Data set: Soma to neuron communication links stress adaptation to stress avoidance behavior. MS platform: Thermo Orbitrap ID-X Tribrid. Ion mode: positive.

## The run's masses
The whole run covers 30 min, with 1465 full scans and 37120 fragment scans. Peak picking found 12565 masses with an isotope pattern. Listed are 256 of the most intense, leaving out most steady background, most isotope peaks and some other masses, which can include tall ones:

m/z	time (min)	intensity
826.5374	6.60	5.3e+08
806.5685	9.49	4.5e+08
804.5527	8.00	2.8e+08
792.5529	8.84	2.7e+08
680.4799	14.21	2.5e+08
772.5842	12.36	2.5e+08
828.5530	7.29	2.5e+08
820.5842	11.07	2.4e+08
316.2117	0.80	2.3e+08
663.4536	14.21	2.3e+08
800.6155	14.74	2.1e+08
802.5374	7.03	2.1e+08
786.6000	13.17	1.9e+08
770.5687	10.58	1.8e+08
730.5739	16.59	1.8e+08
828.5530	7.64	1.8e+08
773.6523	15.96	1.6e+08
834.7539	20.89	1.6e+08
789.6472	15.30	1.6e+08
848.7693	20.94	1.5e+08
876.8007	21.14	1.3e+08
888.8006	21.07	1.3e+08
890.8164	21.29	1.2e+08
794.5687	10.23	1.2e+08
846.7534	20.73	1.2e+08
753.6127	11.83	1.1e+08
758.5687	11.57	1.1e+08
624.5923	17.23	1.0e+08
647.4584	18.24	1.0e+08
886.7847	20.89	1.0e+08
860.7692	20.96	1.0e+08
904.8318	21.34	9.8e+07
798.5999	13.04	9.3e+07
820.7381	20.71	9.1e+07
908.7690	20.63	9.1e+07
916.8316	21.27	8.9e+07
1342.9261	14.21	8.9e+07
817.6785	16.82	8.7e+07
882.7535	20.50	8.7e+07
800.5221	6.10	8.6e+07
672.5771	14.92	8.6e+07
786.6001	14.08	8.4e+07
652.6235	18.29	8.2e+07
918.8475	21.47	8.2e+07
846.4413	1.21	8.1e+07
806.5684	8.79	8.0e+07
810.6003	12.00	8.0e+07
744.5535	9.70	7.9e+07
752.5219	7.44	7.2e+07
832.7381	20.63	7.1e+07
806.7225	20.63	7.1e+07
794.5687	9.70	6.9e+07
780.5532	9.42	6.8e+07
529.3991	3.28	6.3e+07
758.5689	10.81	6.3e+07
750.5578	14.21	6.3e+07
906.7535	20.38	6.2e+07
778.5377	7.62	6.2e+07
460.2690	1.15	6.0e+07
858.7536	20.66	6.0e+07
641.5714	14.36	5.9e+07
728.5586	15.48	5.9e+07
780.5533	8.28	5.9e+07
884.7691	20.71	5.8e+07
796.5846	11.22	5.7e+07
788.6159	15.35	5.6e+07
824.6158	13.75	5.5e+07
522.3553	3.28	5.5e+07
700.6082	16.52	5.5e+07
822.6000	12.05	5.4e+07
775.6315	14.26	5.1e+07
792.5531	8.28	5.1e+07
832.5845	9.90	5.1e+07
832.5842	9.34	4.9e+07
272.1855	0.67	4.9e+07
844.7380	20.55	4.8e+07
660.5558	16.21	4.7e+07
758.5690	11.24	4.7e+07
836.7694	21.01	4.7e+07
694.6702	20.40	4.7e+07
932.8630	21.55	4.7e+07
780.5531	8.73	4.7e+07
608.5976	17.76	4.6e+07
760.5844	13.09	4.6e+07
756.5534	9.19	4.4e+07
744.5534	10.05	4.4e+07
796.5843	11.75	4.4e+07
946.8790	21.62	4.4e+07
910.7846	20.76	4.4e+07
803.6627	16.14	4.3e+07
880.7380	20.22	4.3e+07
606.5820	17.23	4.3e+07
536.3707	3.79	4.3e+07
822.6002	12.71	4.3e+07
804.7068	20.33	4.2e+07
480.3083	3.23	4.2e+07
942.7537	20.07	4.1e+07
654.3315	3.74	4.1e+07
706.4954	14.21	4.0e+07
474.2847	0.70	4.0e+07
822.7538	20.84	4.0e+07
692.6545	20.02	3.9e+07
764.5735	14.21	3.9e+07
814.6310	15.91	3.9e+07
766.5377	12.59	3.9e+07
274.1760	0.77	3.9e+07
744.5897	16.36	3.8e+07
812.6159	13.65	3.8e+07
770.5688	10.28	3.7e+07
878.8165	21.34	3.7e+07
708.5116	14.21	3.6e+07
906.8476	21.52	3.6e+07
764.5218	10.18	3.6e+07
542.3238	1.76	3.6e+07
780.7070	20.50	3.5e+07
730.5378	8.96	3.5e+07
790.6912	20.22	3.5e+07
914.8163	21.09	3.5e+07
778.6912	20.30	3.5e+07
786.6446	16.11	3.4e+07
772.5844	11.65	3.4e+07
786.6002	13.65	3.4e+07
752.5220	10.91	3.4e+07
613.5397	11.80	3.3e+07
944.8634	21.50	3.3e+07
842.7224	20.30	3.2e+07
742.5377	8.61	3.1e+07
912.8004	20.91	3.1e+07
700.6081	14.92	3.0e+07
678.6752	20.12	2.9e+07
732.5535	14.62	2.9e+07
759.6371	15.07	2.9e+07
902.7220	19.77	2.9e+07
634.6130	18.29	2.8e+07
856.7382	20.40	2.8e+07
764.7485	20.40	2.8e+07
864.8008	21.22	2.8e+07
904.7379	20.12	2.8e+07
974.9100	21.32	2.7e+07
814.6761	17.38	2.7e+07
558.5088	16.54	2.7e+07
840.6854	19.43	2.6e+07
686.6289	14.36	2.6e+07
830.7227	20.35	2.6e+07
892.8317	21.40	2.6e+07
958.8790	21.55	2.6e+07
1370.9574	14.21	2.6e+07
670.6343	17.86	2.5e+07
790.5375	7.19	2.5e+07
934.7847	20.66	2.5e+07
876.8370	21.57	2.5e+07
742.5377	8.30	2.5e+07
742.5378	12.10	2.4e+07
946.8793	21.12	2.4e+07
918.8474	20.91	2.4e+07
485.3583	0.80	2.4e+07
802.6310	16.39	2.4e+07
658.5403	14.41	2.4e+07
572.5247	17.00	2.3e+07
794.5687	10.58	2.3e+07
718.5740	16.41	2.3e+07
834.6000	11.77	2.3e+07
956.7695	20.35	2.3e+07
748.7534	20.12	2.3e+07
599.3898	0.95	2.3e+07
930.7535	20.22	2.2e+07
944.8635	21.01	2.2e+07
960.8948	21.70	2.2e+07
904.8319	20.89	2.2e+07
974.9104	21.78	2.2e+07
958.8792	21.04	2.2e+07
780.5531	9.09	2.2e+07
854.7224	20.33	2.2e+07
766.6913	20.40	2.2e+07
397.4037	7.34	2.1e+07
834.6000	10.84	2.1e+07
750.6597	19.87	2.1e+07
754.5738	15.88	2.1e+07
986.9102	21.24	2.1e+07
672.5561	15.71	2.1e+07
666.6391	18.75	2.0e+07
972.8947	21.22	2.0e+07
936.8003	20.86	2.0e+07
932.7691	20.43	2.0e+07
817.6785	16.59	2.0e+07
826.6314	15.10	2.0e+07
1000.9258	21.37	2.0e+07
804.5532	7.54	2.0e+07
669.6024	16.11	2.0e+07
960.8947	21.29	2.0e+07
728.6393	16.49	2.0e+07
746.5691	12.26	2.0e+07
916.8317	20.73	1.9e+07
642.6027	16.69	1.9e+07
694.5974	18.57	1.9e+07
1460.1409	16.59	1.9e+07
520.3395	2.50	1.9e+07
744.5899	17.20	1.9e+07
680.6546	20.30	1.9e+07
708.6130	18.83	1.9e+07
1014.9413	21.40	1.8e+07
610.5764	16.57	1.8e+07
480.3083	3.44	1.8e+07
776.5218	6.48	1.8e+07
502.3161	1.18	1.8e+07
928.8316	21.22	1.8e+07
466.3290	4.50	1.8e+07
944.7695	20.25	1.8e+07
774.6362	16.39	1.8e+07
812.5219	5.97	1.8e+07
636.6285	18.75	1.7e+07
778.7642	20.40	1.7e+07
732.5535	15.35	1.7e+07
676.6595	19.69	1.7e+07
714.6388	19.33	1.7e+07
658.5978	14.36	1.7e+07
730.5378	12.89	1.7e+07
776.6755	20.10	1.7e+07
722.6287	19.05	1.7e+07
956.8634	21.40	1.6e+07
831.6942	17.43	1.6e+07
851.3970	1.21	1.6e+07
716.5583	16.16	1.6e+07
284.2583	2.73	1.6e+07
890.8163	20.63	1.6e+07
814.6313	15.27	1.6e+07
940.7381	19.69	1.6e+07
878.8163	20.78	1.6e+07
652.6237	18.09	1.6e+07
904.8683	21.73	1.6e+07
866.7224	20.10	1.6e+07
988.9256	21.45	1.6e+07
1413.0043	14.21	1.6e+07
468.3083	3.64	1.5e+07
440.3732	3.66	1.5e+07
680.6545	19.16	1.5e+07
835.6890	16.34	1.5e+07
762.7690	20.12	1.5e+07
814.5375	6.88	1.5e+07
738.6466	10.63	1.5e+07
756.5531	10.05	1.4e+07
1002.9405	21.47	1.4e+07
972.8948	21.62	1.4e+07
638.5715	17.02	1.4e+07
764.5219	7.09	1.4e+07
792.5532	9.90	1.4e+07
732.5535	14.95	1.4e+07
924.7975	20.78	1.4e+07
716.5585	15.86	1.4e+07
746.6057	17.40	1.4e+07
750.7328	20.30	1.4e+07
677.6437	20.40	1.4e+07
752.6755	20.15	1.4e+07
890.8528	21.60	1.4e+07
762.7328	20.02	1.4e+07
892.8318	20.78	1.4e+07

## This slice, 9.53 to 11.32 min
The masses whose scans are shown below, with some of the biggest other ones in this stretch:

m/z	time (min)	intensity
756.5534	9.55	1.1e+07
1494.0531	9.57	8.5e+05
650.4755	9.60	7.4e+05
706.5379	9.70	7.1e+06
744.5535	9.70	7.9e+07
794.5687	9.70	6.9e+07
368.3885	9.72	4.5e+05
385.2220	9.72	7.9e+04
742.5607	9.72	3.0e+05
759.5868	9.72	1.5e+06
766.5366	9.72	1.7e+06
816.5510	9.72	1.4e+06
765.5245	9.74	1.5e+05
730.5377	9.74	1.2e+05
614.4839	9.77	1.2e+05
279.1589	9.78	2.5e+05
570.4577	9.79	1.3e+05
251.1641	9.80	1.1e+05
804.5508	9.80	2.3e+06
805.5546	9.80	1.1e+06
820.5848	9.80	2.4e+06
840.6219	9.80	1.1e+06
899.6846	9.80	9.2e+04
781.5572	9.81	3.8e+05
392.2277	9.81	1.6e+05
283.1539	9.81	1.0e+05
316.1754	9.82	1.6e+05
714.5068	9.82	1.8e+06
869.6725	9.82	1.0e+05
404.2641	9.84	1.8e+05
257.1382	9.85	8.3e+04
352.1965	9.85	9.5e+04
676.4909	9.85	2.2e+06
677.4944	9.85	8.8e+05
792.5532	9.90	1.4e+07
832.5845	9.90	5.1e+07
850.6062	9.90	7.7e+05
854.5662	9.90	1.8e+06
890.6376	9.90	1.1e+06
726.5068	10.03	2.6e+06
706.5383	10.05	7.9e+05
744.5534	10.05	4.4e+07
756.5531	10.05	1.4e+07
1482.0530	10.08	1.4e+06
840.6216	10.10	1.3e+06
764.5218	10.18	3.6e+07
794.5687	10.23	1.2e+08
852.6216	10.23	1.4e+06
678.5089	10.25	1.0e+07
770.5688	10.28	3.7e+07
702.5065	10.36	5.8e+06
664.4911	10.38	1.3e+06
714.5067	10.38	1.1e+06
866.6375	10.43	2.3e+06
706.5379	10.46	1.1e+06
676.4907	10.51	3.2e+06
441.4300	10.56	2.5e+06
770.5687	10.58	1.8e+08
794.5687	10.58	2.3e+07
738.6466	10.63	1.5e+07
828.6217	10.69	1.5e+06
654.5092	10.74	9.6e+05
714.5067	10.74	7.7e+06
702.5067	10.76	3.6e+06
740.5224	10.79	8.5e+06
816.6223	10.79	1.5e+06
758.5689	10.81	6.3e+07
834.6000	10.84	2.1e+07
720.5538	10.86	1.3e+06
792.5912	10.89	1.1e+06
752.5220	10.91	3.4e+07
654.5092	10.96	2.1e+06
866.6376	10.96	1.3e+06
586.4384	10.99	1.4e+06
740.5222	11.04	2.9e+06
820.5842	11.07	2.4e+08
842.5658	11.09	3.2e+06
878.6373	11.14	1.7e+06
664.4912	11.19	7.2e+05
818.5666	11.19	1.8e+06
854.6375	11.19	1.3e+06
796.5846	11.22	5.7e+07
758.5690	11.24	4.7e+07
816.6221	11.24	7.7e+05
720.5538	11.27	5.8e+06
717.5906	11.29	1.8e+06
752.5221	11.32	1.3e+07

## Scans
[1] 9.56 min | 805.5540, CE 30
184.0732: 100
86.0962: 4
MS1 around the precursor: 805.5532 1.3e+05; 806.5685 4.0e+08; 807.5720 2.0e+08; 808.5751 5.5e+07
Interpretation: Probably PC 38:7, C46H78NO8P, as [M+H]+. The selected precursor is its M+1 isotope peak. Confidence 0.85. The spectrum may be mixed.

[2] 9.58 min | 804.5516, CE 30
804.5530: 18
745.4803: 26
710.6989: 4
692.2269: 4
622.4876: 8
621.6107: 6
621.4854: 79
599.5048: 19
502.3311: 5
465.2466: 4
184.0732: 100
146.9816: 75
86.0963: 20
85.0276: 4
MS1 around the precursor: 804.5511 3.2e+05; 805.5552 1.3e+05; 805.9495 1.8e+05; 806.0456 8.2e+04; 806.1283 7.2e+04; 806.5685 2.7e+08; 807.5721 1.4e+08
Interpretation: Composition C44H80NNaO8P+; not identified further. Confidence 0.98. Likely class: Glycerophospholipids.
Peaks: 85.0276 = C4H5O2+ | 86.0963 = C5H12N+ | 146.9816 = C2H5NaO4P+ | 599.5048 = C42H65NO+• | 804.5530 = C44H80NNaO8P+ (precursor)

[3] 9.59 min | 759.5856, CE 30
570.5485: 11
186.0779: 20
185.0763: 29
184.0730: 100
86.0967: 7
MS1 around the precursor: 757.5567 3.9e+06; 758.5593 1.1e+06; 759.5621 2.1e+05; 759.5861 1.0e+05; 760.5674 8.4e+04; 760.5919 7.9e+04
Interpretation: Fragments with one fitting formula: 86.0967 C5H12N+. Candidate ion formulas, none certain: C43H80N2NaO7+ 0.43. The spectrum may be mixed.

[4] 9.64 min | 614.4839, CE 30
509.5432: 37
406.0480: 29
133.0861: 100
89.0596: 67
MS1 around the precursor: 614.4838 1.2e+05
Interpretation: Tentatively CCCCCCCCCCCCCOCCOCCOCCOCCOCCOCCOCCOCCOCCO or a related isomer (C31H64O10, [M+NH4]+). Confidence 0.51.
Ranked candidates for C31H64O10 [M+NH4]+: CCCCCCCCCCCCCOCCOCCOCCOCCOCCOCCOCCOCCOCCO: 0.28 | other: 0.72
Peaks: 89.0596 = C4H9O2+ | 133.0861 = C6H13O3+

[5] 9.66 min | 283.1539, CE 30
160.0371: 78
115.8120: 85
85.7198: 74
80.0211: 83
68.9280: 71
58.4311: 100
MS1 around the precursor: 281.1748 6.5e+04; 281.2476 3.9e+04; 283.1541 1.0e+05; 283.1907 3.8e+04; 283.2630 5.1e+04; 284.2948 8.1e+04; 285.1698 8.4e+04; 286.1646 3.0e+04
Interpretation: Best ion formula, uncertain: C15H23O5+. This scan alone may not settle the call. Much of the strong signal is not assigned to this ion.

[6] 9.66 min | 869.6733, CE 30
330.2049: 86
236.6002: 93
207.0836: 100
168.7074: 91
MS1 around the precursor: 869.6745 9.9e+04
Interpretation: Best ion formula, uncertain: C49H94N2O8P+. This scan alone may not settle the call.

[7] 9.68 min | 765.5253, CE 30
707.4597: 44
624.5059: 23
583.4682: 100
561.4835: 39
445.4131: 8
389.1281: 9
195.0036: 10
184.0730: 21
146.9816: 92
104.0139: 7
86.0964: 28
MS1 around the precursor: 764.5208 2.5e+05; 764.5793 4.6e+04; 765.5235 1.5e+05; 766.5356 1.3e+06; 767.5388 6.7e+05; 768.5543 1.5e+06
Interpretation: Composition C43H75NO8P+; not identified further. The selected precursor is its M+1 isotope peak.

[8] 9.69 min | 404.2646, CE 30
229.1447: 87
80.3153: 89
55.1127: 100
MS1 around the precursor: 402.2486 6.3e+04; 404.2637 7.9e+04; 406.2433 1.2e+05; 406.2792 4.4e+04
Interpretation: Best ion formula, uncertain: C20H38NO7+. This scan alone may not settle the call. Much of the strong signal is not assigned to this ion.

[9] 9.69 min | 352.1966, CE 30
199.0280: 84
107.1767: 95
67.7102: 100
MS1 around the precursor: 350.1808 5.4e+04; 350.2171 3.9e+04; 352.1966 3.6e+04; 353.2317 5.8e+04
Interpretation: Best ion formula, uncertain: C15H30NO8+. Another ion of the same compound would help confirm this. Much of the strong signal is not assigned to this ion.

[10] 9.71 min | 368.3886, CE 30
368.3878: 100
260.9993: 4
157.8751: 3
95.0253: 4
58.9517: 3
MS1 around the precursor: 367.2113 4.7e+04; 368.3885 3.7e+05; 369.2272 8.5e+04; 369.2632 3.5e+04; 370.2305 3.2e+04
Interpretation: Composition C24H50NO+; not identified further. This scan alone may not settle the call.

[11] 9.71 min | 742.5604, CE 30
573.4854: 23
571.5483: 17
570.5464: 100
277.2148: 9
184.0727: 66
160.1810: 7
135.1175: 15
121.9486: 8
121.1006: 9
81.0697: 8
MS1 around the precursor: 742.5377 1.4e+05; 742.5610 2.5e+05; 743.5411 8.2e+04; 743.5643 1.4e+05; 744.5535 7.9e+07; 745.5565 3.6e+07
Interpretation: Fragments with one fitting formula: 121.1006 C9H13+, 81.0697 C6H9+.

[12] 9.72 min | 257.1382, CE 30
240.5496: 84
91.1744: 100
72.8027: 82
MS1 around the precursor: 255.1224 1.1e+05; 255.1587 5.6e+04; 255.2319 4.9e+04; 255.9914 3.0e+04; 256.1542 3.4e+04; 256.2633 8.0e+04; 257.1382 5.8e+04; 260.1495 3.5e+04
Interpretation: Best ion formula, uncertain: C13H21O5+. Another ion of the same compound would help confirm this. Much of the strong signal is not assigned to this ion.

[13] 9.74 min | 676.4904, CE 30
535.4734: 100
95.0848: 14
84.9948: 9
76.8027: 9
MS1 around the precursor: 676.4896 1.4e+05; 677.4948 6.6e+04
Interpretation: Composition C36H71NO8P+; not identified further.

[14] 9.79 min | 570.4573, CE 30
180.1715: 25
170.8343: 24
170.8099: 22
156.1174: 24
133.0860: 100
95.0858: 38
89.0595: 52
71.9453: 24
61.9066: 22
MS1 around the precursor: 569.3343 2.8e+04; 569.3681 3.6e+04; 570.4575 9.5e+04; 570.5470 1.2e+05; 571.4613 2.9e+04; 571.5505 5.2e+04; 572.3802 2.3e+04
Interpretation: Likely formula C29H60O9 ([M+NH4]+, ion C29H64NO9+). Confidence 0.91. Likely class: Organooxygen compounds. This scan alone may not settle the call. The spectrum may be mixed.
Ranked candidates for C29H60O9 [M+NH4]+: CCCCCCCCCCCCCOCCOCCOCCOCCOCCOCCOCCOCCO: 0.19 | CCCCCCCCCCCCOCC(C)OCCOCCOCCOCCOCCOCCOCCO: 0.03 | CC(C)CCCCCCCCCCOCCOCCOCCOCCOCCOCCOCCOCCO: 0.03 | other: 0.75
Peaks: 89.0595 = C4H9O2+ | 95.0858 = C7H11+ | 133.0860 = C6H13O3+

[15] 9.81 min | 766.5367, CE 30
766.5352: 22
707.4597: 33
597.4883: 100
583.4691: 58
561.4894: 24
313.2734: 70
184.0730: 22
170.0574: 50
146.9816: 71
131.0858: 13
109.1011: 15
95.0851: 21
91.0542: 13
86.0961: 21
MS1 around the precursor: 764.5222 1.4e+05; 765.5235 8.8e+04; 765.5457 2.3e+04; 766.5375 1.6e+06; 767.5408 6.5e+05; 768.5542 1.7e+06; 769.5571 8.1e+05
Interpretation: Best ion formula, uncertain: C41H78NNaO8P+.
Peaks: 86.0961 = C5H12N+ | 91.0542 = C7H7+ | 95.0851 = C7H11+ | 109.1011 = C8H13+ | 131.0858 = C10H11+ | 146.9816 = C2H5NaO4P+ | 313.2734 = C19H37O3+ | 561.4894 = C39H63NO+• | 707.4597 = C38H69NaO8P+ (C3H9N lost) | 766.5352 = C41H78NNaO8P+ (precursor)

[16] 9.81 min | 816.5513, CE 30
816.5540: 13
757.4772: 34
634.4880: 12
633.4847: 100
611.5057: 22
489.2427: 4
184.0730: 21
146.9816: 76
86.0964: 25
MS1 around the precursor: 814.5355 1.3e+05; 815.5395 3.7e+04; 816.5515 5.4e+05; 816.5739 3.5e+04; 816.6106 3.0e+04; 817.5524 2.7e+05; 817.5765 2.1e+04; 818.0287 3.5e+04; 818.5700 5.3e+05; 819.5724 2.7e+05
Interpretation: Likely formula C45H80NO8P ([M+Na]+, ion C45H80NNaO8P+). Confidence 0.87.
Peaks: 86.0964 = C5H12N+ | 146.9816 = C2H5NaO4P+ | 611.5057 = C43H65NO+• | 757.4772 = C42H71NaO8P+ (C3H9N lost) | 816.5540 = C45H80NNaO8P+ (precursor)

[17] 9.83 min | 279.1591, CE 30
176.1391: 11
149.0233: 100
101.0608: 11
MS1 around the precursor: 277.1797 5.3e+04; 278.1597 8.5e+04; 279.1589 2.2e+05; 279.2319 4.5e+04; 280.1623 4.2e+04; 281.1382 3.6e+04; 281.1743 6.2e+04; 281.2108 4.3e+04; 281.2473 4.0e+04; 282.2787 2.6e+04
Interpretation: Likely formula C16H22O4 ([M+H]+, ion C16H23O4+). Confidence 0.83. Likely class: Benzene and substituted derivatives.
Peaks: 149.0233 = C8H5O3+

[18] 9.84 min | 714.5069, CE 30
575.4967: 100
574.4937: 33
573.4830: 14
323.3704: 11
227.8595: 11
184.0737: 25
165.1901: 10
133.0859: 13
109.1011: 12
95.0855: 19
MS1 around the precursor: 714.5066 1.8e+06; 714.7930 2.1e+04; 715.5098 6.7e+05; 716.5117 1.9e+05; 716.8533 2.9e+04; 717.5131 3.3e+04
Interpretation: Composition C39H73NO8P+; not identified further. This scan alone may not settle the call.

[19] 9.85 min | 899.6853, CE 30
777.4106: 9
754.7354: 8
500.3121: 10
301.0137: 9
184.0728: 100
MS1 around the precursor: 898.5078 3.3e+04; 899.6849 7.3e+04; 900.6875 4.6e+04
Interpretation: A weak lead: PC 42:4;O, C50H92NO9P, [M+NH4]+. Confidence 0.63.
Peaks: 184.0728 = C5H15NO4P+ | 500.3121 = C26H47NO6P+

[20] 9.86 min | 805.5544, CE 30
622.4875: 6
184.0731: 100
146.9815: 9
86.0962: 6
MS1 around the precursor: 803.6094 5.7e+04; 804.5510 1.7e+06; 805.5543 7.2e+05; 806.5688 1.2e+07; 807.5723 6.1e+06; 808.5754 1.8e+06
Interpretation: Composition C44H80NNaO8P+; not identified further. The selected precursor is its M+1 isotope peak. Confidence 0.97.

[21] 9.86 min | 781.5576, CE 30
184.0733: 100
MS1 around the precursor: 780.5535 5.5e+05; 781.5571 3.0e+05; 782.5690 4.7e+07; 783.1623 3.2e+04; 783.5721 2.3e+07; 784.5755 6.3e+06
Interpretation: Probably PC 36:5, C44H78NO8P, as [M+H]+. The selected precursor is its M+1 isotope peak. Confidence 0.82.

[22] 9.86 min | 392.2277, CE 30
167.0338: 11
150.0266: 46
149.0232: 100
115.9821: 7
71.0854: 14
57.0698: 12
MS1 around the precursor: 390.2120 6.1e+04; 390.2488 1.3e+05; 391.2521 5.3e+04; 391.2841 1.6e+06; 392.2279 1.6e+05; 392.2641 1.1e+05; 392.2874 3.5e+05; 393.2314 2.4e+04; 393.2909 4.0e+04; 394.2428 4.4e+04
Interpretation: Best ion formula, uncertain: C18H34NO8+. Another ion of the same compound would help confirm this. Confidence 0.57. The spectrum may be mixed.
Peaks: 57.0698 = C4H9+ | 71.0854 = C5H11+ | 149.0232 = C8H5O3+ | 167.0338 = C8H7O4+

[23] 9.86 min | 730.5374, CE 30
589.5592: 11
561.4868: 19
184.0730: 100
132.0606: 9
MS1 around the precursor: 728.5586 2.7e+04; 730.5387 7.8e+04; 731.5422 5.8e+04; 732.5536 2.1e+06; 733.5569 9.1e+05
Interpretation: Likely formula C40H76NO8P ([M+H]+, ion C40H77NO8P+). Confidence 0.91. Likely class: Glycerophospholipids.
Peaks: 184.0730 = C5H15NO4P+ | 561.4868 = C36H65O4+

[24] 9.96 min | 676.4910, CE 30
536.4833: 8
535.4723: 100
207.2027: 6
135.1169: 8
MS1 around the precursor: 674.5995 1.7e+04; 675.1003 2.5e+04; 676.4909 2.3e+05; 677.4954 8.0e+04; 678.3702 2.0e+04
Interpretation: Composition C36H71NO8P+; not identified further. Confidence 0.99.
Peaks: 135.1169 = C10H15+ | 535.4723 = C34H63O4+

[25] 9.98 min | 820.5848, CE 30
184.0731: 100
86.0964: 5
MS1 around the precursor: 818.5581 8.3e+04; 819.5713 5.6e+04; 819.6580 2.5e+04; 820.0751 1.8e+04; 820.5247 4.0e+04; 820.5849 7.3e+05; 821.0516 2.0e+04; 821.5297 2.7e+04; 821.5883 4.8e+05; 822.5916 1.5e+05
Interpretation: Composition C47H83NO8P+; not identified further. Confidence 0.99. Likely class: Glycerophospholipids.
Peaks: 86.0964 = C5H12N+ | 184.0731 = C5H15NO4P+

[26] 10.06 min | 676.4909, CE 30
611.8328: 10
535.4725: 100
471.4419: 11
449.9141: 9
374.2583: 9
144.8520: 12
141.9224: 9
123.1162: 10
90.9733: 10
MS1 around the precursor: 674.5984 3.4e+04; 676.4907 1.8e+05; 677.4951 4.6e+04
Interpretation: phosphatidylethanolamine; PE 31:1; C36H70NO8P; [M+H]+. Only the total of carbons and double bonds is known.
Peaks: 123.1162 = C9H15+ | 471.4419 = C32H57NO+• | 535.4725 = C34H63O4+

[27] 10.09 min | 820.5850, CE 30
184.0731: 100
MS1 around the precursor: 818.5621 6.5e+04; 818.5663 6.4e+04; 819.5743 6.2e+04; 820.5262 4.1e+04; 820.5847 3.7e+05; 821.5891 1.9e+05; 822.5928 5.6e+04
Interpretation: Composition C47H83NO8P+; not identified further. Confidence 0.99.
Peaks: 184.0731 = C5H15NO4P+

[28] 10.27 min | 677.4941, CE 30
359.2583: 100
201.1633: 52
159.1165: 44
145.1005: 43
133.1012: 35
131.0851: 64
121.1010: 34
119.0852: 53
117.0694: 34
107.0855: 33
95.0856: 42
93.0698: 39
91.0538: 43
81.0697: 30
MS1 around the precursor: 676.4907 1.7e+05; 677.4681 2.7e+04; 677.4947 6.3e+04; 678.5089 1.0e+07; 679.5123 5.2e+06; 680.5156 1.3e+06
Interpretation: Best ion formula, uncertain: C36H71NO8P+. Confidence 0.85. Likely class: Glycerophospholipids. The selected precursor is its M+1 isotope peak.

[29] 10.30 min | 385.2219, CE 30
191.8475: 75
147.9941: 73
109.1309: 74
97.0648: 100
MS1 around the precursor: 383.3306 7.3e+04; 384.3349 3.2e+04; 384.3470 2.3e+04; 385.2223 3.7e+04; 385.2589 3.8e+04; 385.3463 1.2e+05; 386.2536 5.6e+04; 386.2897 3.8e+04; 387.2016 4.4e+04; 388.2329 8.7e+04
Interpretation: Best ion formula, uncertain: C20H33O7+. The spectrum may be mixed.

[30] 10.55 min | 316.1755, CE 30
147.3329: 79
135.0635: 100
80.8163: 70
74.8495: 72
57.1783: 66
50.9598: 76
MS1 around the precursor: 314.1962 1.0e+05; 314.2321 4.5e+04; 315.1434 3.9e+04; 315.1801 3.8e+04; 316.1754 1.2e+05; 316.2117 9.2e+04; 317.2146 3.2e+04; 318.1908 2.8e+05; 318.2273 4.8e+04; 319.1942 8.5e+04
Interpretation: Best ion formula, uncertain: C15H26NO6+. This scan alone may not settle the call. Much of the strong signal is not assigned to this ion.

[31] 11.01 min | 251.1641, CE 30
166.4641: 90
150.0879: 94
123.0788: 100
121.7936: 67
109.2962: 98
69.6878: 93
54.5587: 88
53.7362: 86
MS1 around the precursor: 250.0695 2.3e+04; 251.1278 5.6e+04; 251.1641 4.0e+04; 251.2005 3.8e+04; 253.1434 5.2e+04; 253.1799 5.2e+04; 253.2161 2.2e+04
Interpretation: Best ion formula, uncertain: C15H23O3+. This scan alone may not settle the call. Much of the strong signal is not assigned to this ion. The spectrum may be mixed.

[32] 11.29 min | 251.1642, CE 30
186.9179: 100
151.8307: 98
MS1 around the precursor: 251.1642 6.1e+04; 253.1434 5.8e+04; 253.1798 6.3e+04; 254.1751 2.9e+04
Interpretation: Best ion formula, uncertain: C15H23O3+. This scan alone may not settle the call. Much of the strong signal is not assigned to this ion.

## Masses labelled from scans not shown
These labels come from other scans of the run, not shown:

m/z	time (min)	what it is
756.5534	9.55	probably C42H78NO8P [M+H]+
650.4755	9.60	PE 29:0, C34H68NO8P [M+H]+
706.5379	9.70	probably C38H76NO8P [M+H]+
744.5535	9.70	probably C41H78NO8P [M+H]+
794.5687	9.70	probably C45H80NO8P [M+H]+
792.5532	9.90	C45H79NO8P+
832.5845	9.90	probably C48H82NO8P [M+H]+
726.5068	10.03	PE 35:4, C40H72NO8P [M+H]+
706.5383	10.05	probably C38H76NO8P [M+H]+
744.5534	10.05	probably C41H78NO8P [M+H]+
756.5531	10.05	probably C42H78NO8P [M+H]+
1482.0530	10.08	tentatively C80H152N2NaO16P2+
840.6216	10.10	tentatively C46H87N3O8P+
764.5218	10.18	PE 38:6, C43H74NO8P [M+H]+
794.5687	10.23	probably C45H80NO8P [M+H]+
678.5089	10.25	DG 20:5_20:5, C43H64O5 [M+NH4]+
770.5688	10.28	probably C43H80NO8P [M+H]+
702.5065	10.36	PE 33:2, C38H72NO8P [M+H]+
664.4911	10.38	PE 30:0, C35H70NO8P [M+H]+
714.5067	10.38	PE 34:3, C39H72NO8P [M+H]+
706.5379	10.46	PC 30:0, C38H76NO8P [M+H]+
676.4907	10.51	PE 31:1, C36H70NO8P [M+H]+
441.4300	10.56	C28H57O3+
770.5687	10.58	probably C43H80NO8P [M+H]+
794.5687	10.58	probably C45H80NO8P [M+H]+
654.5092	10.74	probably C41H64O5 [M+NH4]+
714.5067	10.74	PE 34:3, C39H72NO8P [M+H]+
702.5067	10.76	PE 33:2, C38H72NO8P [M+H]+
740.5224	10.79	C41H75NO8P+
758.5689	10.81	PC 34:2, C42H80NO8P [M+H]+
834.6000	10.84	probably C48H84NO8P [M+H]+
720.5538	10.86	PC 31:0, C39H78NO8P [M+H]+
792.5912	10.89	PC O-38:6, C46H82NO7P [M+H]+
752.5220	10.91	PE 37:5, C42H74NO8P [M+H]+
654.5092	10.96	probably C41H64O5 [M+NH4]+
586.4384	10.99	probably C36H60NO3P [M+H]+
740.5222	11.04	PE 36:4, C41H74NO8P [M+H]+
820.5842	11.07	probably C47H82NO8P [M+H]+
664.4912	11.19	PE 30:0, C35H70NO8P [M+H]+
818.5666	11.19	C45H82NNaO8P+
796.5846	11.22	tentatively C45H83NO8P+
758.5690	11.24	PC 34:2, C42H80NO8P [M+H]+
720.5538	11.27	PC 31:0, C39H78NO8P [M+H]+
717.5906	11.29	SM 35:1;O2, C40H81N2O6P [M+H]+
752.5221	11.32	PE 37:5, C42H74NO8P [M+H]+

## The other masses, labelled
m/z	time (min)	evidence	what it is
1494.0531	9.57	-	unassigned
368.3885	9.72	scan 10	probably C24H50NO+
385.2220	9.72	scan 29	tentatively C20H33O7+ (the spectrum may be mixed)
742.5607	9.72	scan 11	unassigned
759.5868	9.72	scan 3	unassigned
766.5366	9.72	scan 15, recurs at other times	tentatively C41H78NNaO8P+ (perhaps background, or a peak's tail)
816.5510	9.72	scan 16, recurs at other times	probably C45H80NO8P [M+Na]+ (perhaps background, or a peak's tail)
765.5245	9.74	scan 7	perhaps an isotope peak of C43H75NO8P+
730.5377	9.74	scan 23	probably C40H76NO8P [M+H]+
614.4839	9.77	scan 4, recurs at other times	tentatively CCCCCCCCCCCCCOCCOCCOCCOCCOCCOCCOCCOCCOCCO or an isomer, C31H64O10 [M+NH4]+, usually a lab contaminant (perhaps background, or a peak's tail)
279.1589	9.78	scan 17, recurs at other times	probably C16H22O4 [M+H]+ (perhaps background, or a peak's tail)
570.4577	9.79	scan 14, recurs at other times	probably C29H60O9 [M+NH4]+ (the spectrum may be mixed) (perhaps background, or a peak's tail)
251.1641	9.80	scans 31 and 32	tentatively C15H23O3+ (the spectrum may be mixed)
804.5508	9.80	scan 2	C44H80NNaO8P+
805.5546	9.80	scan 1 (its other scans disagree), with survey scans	probably an isotope peak of 804.5508
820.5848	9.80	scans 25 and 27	C47H83NO8P+
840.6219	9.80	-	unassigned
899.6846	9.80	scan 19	tentatively PC 42:4;O, C50H92NO9P [M+NH4]+
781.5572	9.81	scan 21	perhaps an isotope peak of C44H79NO8P+
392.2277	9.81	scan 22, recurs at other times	tentatively C18H34NO8+ (the spectrum may be mixed) (perhaps background, or a peak's tail)
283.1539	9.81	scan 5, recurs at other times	tentatively C15H23O5+ (the spectrum may be mixed) (perhaps background, or a peak's tail)
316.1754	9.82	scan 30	tentatively C15H26NO6+ (the spectrum may be mixed)
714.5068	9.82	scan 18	probably C39H73NO8P+
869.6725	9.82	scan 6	tentatively C49H94N2O8P+
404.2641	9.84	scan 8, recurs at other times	tentatively C20H38NO7+ (the spectrum may be mixed) (perhaps background, or a peak's tail)
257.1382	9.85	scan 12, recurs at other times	tentatively C13H21O5+ (the spectrum may be mixed) (perhaps background, or a peak's tail)
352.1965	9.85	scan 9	tentatively C15H30NO8+ (the spectrum may be mixed)
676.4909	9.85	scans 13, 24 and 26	PE 31:1, C36H70NO8P [M+H]+
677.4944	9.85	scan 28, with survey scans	probably an isotope peak of 676.4909
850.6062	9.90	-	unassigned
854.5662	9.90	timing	probably [M+Na]+ of the molecule that gives 832.5845 (C48H82NO8P)
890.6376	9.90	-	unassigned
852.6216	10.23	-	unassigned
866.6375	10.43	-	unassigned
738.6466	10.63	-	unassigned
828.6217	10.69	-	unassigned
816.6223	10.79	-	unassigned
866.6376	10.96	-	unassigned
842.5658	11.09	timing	probably [M+Na]+ of the molecule that gives 820.5842 (C47H82NO8P)
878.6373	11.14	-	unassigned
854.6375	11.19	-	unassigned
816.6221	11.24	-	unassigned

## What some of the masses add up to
- At 9.90 min, 2 masses probably come from one molecule, C48H82NO8P: 832.5845 [M+H]+ and 854.5662 [M+Na]+.
- At 11.07 min, 2 masses probably come from one molecule, C47H82NO8P: 820.5842 [M+H]+ and 842.5658 [M+Na]+.